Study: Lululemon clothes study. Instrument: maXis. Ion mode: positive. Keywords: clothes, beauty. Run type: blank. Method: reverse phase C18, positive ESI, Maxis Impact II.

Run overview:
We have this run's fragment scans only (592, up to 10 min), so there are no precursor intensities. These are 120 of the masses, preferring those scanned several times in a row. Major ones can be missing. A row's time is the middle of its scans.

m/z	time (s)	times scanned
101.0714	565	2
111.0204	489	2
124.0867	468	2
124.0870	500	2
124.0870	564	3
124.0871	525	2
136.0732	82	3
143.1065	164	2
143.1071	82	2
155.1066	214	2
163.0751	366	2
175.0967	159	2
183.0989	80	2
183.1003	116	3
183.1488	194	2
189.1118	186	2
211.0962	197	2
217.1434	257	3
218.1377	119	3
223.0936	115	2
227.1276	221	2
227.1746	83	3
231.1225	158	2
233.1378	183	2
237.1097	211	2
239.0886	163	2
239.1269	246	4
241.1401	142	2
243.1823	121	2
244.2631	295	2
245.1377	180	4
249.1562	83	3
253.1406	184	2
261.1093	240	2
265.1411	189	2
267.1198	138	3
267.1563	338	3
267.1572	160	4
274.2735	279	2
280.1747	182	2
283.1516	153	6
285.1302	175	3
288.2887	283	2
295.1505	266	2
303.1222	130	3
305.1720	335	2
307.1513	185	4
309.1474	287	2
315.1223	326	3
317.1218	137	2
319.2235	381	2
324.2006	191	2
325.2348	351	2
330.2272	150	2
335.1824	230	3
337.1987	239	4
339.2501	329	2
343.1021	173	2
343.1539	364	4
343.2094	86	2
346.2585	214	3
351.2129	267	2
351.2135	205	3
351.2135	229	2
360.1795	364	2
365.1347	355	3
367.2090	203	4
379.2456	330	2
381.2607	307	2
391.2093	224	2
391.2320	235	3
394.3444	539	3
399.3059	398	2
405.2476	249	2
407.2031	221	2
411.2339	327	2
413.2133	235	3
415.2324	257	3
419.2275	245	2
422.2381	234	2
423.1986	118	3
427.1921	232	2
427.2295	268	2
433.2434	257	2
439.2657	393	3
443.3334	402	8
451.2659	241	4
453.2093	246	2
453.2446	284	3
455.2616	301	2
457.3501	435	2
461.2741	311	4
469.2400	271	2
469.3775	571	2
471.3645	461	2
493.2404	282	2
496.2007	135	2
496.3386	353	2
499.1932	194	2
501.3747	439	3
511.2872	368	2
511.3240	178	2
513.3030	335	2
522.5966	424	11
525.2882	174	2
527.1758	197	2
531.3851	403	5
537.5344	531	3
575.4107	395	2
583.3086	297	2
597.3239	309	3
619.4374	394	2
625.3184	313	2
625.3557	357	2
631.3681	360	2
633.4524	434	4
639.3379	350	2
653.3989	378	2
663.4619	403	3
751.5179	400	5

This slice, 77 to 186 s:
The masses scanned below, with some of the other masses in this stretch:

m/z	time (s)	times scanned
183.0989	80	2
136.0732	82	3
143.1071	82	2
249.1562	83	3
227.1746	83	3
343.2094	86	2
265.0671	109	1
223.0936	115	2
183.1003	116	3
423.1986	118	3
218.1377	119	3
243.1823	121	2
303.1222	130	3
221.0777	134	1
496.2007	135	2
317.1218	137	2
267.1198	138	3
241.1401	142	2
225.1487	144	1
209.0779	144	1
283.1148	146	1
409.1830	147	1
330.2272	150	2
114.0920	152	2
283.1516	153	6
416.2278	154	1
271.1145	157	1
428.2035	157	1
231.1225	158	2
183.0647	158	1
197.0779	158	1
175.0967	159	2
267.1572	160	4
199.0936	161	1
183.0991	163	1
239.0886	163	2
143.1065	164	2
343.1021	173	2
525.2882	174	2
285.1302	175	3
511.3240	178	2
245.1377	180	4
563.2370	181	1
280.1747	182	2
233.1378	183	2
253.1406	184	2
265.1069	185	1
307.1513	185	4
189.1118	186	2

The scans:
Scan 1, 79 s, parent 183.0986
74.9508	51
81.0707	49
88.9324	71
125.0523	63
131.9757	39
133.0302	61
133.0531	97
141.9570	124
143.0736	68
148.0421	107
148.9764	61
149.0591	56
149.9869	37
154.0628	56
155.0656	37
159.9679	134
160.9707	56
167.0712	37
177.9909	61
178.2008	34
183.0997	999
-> Likely inorganic or metal-containing ion. A better scan would help confirm this. Estimated probability 0.77.

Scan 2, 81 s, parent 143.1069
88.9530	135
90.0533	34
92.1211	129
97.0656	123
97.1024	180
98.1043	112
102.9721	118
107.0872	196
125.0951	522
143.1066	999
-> C8H15O2+; most likely C8H14O2 as [M+H]+. No structure assigned. Estimated probability 0.92. Class: Lactones. A better scan would help confirm this.
Ranked candidates for C8H14O2 [M+H]+:
- CCCC1CCCC(=O)O1 (34%)
- gamma-Octanolactone, CCCCC1CCC(=O)O1 (11%)
- none of these (55%)
Peak formulas, by exact mass:
- 143.1066 C8H15O2+ (precursor)
- 125.0951 C8H13O+ (H2O lost)
- 107.0872 C8H11+ (2 H2O lost)
- 97.1024 C7H13+ (CH2O2 lost)
- 97.0656 C6H9O+ (C2H6O lost)

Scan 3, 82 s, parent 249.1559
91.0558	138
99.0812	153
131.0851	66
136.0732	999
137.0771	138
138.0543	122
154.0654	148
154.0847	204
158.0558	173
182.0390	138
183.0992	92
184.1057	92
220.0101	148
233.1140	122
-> The ion is C12H22N2NaO2+. A better scan would help confirm this. Estimated probability 0.98.
Peak formulas, by exact mass:
- 136.0732 C6H11NNaO+
- 99.0812 C6H11O+
- 91.0558 C7H7+

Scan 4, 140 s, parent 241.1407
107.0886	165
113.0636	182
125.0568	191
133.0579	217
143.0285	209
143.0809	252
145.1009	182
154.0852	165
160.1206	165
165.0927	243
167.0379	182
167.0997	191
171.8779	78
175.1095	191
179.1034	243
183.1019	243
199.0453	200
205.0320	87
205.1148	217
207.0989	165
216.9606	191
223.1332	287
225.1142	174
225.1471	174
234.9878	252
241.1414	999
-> Tentative composition C13H21O4+. A better scan would help confirm this.

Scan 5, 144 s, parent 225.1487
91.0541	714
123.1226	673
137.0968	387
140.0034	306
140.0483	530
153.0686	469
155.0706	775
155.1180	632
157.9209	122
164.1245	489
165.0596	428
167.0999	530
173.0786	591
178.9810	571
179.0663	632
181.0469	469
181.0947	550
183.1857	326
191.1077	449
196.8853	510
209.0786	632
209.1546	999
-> Tentative composition C13H21O3+. Much of the strong signal is not assigned to this ion.

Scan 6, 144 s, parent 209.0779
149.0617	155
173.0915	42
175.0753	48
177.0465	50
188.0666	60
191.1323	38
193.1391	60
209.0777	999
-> Tentative composition C9H14NaO4+. A better scan would help confirm this.

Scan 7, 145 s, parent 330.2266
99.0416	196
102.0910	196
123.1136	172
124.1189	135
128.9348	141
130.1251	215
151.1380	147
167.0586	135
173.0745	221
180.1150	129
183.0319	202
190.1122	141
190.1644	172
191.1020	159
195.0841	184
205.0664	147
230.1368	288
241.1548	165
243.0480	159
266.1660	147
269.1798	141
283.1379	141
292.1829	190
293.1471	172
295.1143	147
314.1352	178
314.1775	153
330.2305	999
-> Tentative composition C17H32NO5+. A better scan would help confirm this. Much of the strong signal is not assigned to this ion.

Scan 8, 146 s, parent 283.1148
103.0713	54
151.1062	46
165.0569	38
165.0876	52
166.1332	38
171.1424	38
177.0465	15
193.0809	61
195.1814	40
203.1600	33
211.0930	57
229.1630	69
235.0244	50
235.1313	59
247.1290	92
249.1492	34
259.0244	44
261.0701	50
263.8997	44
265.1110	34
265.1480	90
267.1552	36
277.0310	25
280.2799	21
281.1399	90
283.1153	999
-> Precursor loses SO3 to 203.1600. Fragments with one fitting formula: 151.1062 C5H15N2O3+.

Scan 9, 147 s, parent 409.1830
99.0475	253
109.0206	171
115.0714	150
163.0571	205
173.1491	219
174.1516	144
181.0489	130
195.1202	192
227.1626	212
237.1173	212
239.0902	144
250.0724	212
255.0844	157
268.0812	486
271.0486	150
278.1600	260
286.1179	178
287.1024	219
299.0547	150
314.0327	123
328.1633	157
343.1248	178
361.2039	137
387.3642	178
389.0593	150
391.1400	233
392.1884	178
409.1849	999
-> Tentative composition C19H30NaO8+. This ion alone may not settle the call. Much of the strong signal is not assigned to this ion.

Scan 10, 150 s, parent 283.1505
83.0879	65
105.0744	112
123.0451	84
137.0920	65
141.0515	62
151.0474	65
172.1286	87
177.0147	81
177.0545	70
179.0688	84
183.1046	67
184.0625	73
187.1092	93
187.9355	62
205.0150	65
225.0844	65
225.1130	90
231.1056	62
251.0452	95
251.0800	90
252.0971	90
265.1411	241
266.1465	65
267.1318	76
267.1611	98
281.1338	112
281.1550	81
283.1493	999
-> Precursor loses H2O to 265.1411, C6H10O4 to 137.0920.

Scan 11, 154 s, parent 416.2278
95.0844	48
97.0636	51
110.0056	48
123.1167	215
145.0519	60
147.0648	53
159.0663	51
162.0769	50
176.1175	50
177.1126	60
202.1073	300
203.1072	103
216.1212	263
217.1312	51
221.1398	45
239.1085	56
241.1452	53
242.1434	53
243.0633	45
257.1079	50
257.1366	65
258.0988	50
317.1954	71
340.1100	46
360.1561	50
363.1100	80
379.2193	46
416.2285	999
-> C20H34NO8+; most likely C20H33NO8 as [M+H]+. No structure assigned. A better scan would help confirm this. Estimated probability 0.91.
Ranked candidates for C20H33NO8 [M+H]+:
- COC(=O)CCC(=O)OCCN1C(C)(C)CC(OC(=O)CCC(=O)O)CC1(C)C (in silico) (16%)
- none of these (84%)
Peak formulas, by exact mass:
- 416.2285 C20H34NO8+ (precursor)
- 317.1954 C16H29O6+ (C4H5NO2 lost)
- 258.0988 C11H16NO6+
- 257.1366 C13H21O5+
- 241.1452 C13H21O4+
- 221.1398 C10H21O5+
- 216.1212 C10H18NO4+
- 203.1072 C13H15O2+
- 202.1073 C9H16NO4+
- 177.1126 C8H17O4+
- 162.0769 C6H12NO4+
- 159.0663 C7H11O4+
- 147.0648 C6H11O4+
- 123.1167 C9H15+
- 97.0636 C6H9O+
- 95.0844 C7H11+

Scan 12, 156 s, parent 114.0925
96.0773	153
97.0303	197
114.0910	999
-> The ion is C6H12NO+. A better scan would help confirm this.

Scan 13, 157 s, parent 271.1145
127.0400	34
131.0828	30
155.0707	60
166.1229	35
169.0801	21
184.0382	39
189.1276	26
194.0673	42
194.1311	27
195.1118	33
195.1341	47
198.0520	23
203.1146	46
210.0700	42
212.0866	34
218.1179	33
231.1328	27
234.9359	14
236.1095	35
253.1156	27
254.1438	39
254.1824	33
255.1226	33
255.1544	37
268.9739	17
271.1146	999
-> The ion is C11H20NaO6+. This ion alone may not settle the call.

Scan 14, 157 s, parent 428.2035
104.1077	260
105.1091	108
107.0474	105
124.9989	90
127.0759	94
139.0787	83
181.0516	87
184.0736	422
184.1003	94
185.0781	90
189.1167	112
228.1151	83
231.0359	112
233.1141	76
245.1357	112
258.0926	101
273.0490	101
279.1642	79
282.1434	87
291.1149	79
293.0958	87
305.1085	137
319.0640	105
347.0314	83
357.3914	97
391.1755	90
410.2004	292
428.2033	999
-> Tentative composition C17H35NO9P+. A better scan would help confirm this.

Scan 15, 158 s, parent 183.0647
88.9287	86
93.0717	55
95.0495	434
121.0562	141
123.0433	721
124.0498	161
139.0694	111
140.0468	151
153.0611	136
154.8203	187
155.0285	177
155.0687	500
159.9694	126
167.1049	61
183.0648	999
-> C9H11O4+; most likely C9H10O4 as [M+H]+. No structure assigned. A better scan would help confirm this. Estimated probability 0.83.
Ranked candidates for C9H10O4 [M+H]+:
- Syringaldehyde, COc1cc(C=O)cc(OC)c1O (21%)
- 2,5-dihydroxy-4-methoxy-3-methylbenzaldehyde, COc1c(O)cc(C=O)c(O)c1C (9%)
- COC1=C(OC)C2OC2(C=O)C=C1 (8%)
- none of these (62%)
Peak formulas, by exact mass:
- 183.0648 C9H11O4+ (precursor)
- 155.0687 C8H11O3+ (CO lost)
- 123.0433 C7H7O2+ (C2H4O2 lost)
- 95.0495 C6H7O+ (C3H4O3 lost)
- 93.0717 C7H9+ (C2H2O4 lost)

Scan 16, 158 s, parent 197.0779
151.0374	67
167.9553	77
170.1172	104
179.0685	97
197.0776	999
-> Tentative composition C8H14NaO4+.

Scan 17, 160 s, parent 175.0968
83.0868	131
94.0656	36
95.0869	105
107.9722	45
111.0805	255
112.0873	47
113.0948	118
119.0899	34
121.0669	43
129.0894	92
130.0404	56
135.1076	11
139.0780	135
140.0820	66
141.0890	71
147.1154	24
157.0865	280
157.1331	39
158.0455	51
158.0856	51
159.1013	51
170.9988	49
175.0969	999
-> C8H15O4+; most likely C8H14O4 as [M+H]+. No structure assigned. Estimated probability 0.83.
Ranked candidates for C8H14O4 [M+H]+:
- 5-butyl-3,4-dihydroxyoxolan-2-one, CCCCC1OC(=O)C(O)C1O (5%)
- 5-hydroxy-6-(hydroxymethyl)-3,4-dimethyloxan-2-one, CC1C(=O)OC(CO)C(O)C1C (3%)
- 5-(2-hydroxypropan-2-yl)oxolane-2-carboxylic acid, CC(C)(O)C1CCC(C(=O)O)O1 (3%)
- none of these (89%)
Peak formulas, by exact mass:
- 175.0969 C8H15O4+ (precursor)
- 157.0865 C8H13O3+ (H2O lost)
- 129.0894 C7H13O2+ (CH2O2 lost)
- 113.0948 C7H13O+ (CH2O3 lost)
- 111.0805 C7H11O+ (CH2O2 + H2O lost)
- 95.0869 C7H11+ (CH4O4 lost)
- 83.0868 C6H11+ (C2H4O4 lost)

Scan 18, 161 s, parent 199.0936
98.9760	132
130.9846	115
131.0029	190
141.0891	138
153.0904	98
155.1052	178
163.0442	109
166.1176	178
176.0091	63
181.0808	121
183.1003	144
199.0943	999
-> The ion is C8H16NaO4+. This ion alone may not settle the call.

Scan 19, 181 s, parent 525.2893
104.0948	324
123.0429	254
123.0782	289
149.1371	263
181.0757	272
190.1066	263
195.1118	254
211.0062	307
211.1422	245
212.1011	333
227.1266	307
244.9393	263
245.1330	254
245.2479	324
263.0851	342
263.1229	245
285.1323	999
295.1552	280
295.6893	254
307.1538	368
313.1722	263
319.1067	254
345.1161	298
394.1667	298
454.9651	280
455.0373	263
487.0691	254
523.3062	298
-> Tentative composition C24H45O12+. This ion alone may not settle the call. Much of the strong signal is not assigned to this ion.

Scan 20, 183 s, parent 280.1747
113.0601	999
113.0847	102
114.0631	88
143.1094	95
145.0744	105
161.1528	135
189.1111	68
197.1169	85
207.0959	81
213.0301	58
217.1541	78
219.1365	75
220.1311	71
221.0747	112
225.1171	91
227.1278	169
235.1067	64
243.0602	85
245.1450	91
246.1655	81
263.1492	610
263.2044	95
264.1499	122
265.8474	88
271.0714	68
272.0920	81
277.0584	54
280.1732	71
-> Tentative composition C12H26NO6+. A better scan would help confirm this. Estimated probability 0.75.
Peak formulas, by exact mass:
- 280.1732 C12H26NO6+ (precursor)
- 263.1492 C12H23O6+ (NH3 lost)
- 227.1278 C12H19O4+ (2 H2O + NH3 lost)
- 197.1169 C11H17O3+
- 189.1111 C9H17O4+ (C3H9NO2 lost)
- 161.1528 C9H21O2+
- 113.0601 C6H9O2+

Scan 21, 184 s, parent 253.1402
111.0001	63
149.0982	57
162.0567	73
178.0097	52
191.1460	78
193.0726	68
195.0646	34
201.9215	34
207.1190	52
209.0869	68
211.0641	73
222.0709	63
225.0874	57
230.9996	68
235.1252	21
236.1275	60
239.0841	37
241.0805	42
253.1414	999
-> Tentative composition C12H22NaO4+. A better scan would help confirm this.

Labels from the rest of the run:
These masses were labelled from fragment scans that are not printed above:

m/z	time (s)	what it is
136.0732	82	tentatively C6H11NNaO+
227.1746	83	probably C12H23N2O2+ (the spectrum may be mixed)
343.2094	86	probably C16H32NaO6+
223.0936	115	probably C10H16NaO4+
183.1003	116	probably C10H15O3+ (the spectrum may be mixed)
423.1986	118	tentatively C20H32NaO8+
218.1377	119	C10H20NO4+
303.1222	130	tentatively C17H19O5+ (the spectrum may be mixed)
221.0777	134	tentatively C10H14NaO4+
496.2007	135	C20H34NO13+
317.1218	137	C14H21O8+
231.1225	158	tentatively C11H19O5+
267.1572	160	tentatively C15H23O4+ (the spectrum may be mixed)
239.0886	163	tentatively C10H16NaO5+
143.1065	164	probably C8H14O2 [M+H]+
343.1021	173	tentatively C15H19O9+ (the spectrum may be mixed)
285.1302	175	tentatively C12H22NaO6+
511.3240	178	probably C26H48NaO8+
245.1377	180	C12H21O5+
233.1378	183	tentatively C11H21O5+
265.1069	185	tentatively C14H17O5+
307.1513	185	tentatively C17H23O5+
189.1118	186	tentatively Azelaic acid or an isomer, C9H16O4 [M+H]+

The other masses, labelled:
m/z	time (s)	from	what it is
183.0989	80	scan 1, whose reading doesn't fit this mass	unassigned
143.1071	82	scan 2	probably C8H14O2 [M+H]+
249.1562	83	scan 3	probably C12H22N2NaO2+
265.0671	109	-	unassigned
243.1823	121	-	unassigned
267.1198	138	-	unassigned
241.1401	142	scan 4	tentatively C13H21O4+
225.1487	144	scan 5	tentatively C13H21O3+ (the spectrum may be mixed)
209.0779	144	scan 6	tentatively C9H14NaO4+
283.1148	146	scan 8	unassigned
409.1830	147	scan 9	tentatively C19H30NaO8+ (the spectrum may be mixed)
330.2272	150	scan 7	tentatively C17H32NO5+ (the spectrum may be mixed)
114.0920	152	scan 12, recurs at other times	probably C6H12NO+ (perhaps background, or a peak's tail)
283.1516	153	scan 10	unassigned
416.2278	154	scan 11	probably C20H33NO8 [M+H]+
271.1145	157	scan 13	probably C11H20NaO6+
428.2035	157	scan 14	tentatively C17H35NO9P+
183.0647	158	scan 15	probably C9H10O4 [M+H]+
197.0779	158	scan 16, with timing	probably [M+Na]+ of the molecule that gives 175.0967 (C8H14O4)
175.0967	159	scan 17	probably C8H14O4 [M+H]+
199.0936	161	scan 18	probably C8H16NaO4+
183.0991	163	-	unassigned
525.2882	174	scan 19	tentatively C24H45O12+ (the spectrum may be mixed)
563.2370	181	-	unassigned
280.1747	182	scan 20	tentatively C12H26NO6+
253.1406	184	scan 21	tentatively C12H22NaO4+

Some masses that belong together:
- At 159 s, 2 masses probably come from one molecule, C8H14O4: 175.0967 [M+H]+ and 197.0779 [M+Na]+.